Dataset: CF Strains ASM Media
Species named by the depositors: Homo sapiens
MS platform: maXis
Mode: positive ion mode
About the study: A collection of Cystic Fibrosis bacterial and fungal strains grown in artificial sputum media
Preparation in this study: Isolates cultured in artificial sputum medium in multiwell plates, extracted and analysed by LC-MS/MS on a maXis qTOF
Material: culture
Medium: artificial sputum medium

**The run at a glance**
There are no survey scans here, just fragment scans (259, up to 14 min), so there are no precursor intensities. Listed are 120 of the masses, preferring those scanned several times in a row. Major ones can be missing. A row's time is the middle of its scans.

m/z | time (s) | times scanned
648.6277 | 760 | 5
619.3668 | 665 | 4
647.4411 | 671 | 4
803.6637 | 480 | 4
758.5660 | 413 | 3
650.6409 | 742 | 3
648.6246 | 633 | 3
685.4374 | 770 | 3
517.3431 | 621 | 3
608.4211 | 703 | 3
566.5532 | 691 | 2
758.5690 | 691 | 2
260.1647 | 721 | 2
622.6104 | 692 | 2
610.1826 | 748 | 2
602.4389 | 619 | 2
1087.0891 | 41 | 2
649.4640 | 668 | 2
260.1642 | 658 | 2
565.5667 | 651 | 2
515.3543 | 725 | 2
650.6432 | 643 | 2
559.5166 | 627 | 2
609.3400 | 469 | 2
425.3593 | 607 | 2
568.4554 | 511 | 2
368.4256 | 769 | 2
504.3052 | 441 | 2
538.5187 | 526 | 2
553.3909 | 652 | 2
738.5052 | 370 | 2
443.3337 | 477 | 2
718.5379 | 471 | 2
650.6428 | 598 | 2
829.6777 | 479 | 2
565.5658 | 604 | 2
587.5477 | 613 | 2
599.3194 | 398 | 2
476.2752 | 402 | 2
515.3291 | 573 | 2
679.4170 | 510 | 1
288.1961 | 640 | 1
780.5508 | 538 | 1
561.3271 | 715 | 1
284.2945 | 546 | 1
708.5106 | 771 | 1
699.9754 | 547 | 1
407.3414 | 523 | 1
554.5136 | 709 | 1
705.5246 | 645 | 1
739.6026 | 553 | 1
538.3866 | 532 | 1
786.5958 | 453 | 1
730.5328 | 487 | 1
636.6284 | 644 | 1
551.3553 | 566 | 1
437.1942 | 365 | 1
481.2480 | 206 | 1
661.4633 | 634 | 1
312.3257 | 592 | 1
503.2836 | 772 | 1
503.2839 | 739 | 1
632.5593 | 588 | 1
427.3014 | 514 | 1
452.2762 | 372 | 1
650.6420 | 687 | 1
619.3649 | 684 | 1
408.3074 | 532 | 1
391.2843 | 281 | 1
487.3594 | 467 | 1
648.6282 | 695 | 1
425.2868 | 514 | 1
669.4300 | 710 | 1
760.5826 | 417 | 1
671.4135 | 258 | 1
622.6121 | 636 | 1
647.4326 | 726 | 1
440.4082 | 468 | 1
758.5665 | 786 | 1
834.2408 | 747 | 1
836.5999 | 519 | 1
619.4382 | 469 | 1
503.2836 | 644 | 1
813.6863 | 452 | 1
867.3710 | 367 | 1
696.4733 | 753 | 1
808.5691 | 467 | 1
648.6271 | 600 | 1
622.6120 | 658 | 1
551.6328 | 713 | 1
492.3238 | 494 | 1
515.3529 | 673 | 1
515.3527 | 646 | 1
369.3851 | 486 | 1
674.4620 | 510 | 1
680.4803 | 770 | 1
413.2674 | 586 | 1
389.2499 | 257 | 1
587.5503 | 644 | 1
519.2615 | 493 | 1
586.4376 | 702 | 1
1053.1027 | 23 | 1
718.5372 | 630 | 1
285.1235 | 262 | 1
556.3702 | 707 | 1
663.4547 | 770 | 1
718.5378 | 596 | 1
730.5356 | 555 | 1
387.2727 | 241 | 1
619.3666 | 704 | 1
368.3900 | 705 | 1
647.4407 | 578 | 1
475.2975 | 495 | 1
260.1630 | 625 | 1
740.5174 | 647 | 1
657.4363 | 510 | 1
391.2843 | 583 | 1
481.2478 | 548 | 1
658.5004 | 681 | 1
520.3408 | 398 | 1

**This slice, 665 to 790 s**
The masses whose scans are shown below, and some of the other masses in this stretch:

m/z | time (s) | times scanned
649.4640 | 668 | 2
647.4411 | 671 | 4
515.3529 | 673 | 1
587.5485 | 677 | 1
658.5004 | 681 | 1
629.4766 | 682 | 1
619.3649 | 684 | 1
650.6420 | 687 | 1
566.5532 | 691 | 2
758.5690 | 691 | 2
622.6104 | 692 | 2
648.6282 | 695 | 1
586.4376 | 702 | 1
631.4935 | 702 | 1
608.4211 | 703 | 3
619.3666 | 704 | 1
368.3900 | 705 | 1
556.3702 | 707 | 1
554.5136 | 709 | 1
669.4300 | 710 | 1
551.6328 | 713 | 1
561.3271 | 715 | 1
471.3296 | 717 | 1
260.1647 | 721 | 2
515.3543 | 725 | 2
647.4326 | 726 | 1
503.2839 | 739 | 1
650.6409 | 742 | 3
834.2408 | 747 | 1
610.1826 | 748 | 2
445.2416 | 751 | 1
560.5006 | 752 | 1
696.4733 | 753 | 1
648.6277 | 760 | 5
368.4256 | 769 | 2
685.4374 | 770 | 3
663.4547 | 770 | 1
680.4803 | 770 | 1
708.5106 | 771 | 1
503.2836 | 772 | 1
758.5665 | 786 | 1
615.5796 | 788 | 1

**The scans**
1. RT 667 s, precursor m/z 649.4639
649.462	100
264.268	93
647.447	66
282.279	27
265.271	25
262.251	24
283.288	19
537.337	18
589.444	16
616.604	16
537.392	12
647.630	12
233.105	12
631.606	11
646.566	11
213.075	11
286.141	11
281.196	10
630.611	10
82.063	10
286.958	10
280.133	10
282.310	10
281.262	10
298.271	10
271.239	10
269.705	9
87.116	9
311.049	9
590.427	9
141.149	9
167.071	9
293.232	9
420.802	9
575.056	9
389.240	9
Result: Losses from the precursor: C2H4O2 to 589.444. By mass alone: 87.116 C6H15+. No formula scored well. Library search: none.

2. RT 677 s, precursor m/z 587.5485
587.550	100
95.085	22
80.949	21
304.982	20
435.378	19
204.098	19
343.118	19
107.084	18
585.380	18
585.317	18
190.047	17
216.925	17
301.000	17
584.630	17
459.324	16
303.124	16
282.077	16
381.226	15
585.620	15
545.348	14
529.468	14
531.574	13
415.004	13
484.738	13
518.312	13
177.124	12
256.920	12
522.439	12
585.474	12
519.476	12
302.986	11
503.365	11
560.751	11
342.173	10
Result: Tentative composition C36H72N2NaO2+. This ion alone may not settle the call. Much of the strong signal is not assigned to this ion.

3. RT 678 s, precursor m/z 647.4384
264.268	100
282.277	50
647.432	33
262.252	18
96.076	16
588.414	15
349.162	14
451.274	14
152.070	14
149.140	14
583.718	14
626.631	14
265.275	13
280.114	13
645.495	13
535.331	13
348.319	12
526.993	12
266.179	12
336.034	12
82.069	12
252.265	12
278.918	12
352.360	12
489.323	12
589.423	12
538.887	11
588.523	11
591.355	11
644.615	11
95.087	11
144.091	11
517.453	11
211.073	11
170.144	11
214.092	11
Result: By mass alone: 149.140 C5H17N4O+, 95.087 C7H11+. No formula scored well. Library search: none.

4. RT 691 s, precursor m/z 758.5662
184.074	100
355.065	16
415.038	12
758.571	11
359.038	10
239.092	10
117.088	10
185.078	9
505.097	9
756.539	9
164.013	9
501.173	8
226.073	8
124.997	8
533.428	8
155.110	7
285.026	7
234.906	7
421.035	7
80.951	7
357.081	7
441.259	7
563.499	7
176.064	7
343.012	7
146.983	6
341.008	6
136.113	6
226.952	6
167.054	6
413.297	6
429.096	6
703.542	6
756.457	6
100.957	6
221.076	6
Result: Likely the lipid PC 34:2 (C42H80NO8P, [M+H]+). (p = 0.75).
Fragment ions:
  758.571 = C42H81NO8P+ precursor
  441.259 = C20H42O8P+
  239.092 = C12H15O5+
  226.073 = C10H12NO5+
  184.074 = C5H15NO4P+
  136.113 = C9H14N+

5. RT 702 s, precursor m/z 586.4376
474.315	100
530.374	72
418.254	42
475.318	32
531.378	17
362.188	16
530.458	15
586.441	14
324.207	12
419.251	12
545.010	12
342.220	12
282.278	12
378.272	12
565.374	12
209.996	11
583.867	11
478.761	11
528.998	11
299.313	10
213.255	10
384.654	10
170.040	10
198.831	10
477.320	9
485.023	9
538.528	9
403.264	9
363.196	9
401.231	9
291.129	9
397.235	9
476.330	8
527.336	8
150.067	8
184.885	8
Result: Tentative composition C38H56N3O2+. (p = 0.58).
Fragment ions:
  586.441 = C38H56N3O2+ precursor
  530.374 = C34H48N3O2+ loss of C4H8
  474.315 = C30H40N3O2+ loss of C8H16
  403.264 = C28H35O2+ loss of C10H21N3
  362.188 = C22H24N3O2+
  324.207 = C20H26N3O+
  282.278 = C18H36NO+
  150.067 = C7H8N3O+

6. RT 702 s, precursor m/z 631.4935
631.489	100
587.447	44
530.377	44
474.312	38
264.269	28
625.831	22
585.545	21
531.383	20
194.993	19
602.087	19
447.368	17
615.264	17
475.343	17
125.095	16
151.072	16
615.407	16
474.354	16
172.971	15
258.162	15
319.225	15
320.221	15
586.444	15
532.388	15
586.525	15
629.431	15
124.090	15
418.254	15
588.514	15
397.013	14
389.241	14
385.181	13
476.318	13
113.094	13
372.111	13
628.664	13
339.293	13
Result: Tentative composition C37H68NaO6+. A better scan would help confirm this. Much of the strong signal is not assigned to this ion.

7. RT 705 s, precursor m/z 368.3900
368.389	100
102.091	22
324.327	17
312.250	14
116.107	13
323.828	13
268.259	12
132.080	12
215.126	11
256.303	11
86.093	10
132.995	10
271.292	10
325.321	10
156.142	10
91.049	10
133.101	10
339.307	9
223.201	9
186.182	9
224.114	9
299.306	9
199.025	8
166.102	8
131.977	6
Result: Tentative composition C24H50NO+. A better scan would help confirm this.

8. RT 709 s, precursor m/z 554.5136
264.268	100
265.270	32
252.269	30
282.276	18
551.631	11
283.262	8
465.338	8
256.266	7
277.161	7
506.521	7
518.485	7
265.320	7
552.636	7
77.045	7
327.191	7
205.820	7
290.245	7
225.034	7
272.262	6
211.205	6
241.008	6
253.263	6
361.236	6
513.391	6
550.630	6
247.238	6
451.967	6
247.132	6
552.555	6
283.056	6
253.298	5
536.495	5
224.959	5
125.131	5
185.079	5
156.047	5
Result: Likely the lipid Cer 34:1;O3 (C34H67NO4, [M+H]+). (p = 0.75).
Fragment ions:
  283.262 = C18H35O2+
  264.268 = C18H34N+
  252.269 = C17H34N+
  211.205 = C14H27O+

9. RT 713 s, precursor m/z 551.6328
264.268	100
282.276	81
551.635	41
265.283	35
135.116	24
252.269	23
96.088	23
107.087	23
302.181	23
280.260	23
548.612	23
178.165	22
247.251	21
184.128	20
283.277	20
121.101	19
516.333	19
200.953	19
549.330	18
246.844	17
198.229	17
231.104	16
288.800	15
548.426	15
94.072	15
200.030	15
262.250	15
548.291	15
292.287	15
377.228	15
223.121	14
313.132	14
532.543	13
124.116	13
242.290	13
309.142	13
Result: Tentative composition C38H80N+. The selected precursor is its M+1 isotope peak.

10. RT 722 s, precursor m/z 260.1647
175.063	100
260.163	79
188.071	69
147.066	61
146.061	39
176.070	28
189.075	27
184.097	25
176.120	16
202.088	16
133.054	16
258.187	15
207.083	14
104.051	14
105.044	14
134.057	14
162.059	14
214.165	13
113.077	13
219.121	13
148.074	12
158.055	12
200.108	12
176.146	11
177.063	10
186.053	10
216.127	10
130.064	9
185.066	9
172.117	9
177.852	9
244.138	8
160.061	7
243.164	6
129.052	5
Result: [M+H]+ of C16H21NO2; probably 2-heptyl-3-hydroxy-4(1H)-Quinolone, CCCCCCCc1nc2ccccc2c(O)c1O or a near isomer.

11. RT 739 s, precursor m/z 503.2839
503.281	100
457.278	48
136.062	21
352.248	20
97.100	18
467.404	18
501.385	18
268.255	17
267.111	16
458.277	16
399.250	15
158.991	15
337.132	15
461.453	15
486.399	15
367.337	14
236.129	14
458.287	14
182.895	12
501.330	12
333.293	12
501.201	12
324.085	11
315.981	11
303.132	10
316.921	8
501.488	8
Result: Losses from the precursor: CH2O2 to 457.278. By mass alone: 97.100 C7H13+. No formula scored well. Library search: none.

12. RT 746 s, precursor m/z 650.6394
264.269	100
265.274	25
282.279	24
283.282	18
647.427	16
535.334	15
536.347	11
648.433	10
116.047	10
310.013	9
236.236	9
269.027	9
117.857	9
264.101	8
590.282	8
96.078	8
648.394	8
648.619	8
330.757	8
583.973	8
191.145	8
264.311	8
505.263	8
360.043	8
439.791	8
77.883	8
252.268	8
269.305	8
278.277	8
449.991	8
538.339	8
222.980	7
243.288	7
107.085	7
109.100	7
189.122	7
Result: A weak lead: Cer 42:1;O2, C42H83NO3, [M+H]+. A better scan would help confirm this. (p = 0.70).
Fragment ions:
  282.279 = C18H36NO+
  264.269 = C18H34N+
  252.268 = C17H34N+
  236.236 = C16H30N+
  109.100 = C8H13+
  107.085 = C8H11+

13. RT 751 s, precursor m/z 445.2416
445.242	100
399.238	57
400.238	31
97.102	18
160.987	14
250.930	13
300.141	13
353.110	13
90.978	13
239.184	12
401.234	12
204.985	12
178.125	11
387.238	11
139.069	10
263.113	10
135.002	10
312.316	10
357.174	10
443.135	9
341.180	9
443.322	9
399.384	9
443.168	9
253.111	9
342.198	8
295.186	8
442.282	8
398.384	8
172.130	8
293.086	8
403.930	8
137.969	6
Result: Losses from the precursor: CH2O2 to 399.238. By mass alone: 97.102 C7H13+. No formula scored well. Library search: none.

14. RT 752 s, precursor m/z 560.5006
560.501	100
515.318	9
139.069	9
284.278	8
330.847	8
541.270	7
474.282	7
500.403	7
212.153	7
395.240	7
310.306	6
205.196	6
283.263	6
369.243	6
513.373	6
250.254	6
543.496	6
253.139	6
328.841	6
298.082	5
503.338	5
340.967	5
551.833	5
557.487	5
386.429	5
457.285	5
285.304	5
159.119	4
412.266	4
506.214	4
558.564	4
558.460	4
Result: Composition C34H67NNaO3+; not identified further. This ion alone may not settle the call.

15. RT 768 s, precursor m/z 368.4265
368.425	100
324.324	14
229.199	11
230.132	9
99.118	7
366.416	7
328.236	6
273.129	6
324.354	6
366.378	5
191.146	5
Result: Tentative composition C25H54N+. A better scan would help confirm this.

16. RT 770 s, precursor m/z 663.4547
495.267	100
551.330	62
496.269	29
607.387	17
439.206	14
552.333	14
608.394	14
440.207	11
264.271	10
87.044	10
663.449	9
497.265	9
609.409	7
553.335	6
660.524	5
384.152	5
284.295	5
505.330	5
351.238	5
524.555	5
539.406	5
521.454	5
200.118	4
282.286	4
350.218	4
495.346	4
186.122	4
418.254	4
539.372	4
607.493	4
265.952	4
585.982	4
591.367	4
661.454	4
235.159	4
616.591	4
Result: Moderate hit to Tris(2,4-di-tert-butylphenyl)phosphate, CC(C)(C)c1ccc(OP(=O)(Oc2ccc(C(C)(C)C)cc2C(C)(C)C)Oc2ccc(C(C)(C)C)cc2C(C)(C)C)c(C(C)(C)C)c1; C42H63O4P as [M+H]+. The formula is firmer than the structure.
Fragment ions:
  663.449 = C42H64O4P+ precursor
  607.387 = C38H56O4P+ loss of C4H8
  551.330 = C34H48O4P+ loss of C8H16
  495.267 = C30H40O4P+ loss of C12H24
  439.206 = C26H32O4P+

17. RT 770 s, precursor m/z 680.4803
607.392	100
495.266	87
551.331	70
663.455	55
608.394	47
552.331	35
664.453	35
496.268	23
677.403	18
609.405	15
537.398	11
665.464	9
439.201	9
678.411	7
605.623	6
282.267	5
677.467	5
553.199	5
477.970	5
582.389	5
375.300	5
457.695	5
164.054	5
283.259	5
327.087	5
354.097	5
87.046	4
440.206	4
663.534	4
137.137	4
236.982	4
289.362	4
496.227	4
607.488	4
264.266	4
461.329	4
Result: Elutes with scan 16, and the two masses fit one molecule, C42H63O4P, as [M+H]+ there and [M+NH4]+ here. That would make the ion C42H67NO4P+.
Fragment ions:
  664.453 = C41H63NO4P+ loss of CH4
  663.455 = C42H64O4P+ loss of NH3
  609.405 = C38H58O4P+ loss of C4H9N
  607.392 = C38H56O4P+ loss of C4H11N
  551.331 = C34H48O4P+ loss of C8H19N
  495.266 = C30H40O4P+ loss of C12H27N
  439.201 = C26H32O4P+
  375.300 = C21H44O3P+

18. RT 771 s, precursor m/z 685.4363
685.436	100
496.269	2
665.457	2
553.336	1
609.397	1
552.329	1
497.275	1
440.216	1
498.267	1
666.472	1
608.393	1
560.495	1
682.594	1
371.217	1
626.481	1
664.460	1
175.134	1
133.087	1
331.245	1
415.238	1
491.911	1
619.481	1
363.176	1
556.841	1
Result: Appears at about the same time as scan 16, and the two masses fit one molecule, C42H63O4P, as [M+H]+ there and [M+Na]+ here. The ion is then C42H63NaO4P+.

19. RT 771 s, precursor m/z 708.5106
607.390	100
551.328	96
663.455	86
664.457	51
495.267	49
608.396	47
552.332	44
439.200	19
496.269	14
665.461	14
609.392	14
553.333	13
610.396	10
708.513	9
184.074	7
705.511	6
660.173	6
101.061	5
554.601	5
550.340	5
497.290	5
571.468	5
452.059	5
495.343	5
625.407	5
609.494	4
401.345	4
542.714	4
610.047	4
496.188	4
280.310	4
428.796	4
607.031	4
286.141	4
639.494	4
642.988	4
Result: Losses from the precursor: C2H7N to 663.455. By mass alone: 101.061 C5H9O2+. No formula scored well. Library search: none.

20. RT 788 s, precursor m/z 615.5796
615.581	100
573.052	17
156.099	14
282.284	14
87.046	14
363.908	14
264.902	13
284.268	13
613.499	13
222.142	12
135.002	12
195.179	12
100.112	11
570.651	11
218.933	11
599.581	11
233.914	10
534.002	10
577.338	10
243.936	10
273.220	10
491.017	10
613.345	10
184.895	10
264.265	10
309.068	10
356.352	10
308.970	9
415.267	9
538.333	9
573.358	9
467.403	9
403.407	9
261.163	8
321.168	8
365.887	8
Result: Tentative composition C38H76N2NaO2+. This ion alone may not settle the call.

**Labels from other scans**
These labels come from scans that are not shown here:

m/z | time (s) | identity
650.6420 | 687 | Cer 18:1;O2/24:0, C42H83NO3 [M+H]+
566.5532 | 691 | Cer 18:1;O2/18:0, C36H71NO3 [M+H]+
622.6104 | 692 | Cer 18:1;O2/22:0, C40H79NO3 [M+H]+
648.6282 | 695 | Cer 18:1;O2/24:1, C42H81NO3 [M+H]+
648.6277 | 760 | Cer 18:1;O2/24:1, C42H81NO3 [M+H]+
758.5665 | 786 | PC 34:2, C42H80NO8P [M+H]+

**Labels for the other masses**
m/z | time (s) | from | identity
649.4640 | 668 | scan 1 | unassigned
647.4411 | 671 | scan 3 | unassigned
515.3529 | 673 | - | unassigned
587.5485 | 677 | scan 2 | tentatively C36H72N2NaO2+ (the spectrum may be mixed)
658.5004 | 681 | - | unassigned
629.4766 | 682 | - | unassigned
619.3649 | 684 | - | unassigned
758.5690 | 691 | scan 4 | likely PC 34:2, C42H80NO8P [M+H]+
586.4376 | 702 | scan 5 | tentatively C38H56N3O2+
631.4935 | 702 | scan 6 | tentatively C37H68NaO6+ (the spectrum may be mixed)
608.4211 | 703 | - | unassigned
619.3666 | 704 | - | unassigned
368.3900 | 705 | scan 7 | tentatively C24H50NO+
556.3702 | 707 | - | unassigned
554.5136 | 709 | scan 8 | likely Cer 34:1;O3, C34H67NO4 [M+H]+
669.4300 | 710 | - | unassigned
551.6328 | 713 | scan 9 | perhaps an isotope peak of C38H80N+
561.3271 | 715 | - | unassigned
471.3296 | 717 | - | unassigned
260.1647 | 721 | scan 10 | likely 2-heptyl-3-hydroxy-4(1H)-Quinolone or an isomer, C16H21NO2 [M+H]+
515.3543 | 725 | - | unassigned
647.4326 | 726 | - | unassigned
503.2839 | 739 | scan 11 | unassigned
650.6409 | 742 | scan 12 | tentatively Cer 42:1;O2, C42H83NO3 [M+H]+
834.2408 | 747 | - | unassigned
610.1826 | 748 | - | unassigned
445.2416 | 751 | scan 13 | unassigned
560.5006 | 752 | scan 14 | probably C34H67NNaO3+
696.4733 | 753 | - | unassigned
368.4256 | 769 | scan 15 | tentatively C25H54N+
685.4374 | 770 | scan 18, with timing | probably [M+Na]+ of the molecule that gives 663.4547 (tentatively Tris(2,4-di-tert-butylphenyl)phosphate or an isomer), usually a lab contaminant
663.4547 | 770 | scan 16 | tentatively Tris(2,4-di-tert-butylphenyl)phosphate or an isomer, C42H63O4P [M+H]+, usually a lab contaminant
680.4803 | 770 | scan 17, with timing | probably [M+NH4]+ of the molecule that gives 663.4547 (tentatively Tris(2,4-di-tert-butylphenyl)phosphate or an isomer), usually a lab contaminant
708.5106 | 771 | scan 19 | unassigned
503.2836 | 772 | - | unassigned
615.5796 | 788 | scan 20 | tentatively C38H76N2NaO2+

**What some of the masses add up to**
- At 770 s, 3 masses probably come from one molecule, tentatively Tris(2,4-di-tert-butylphenyl)phosphate or an isomer (C42H63O4P), usually a lab contaminant: 663.4547 [M+H]+, 685.4374 [M+Na]+ and 680.4803 [M+NH4]+.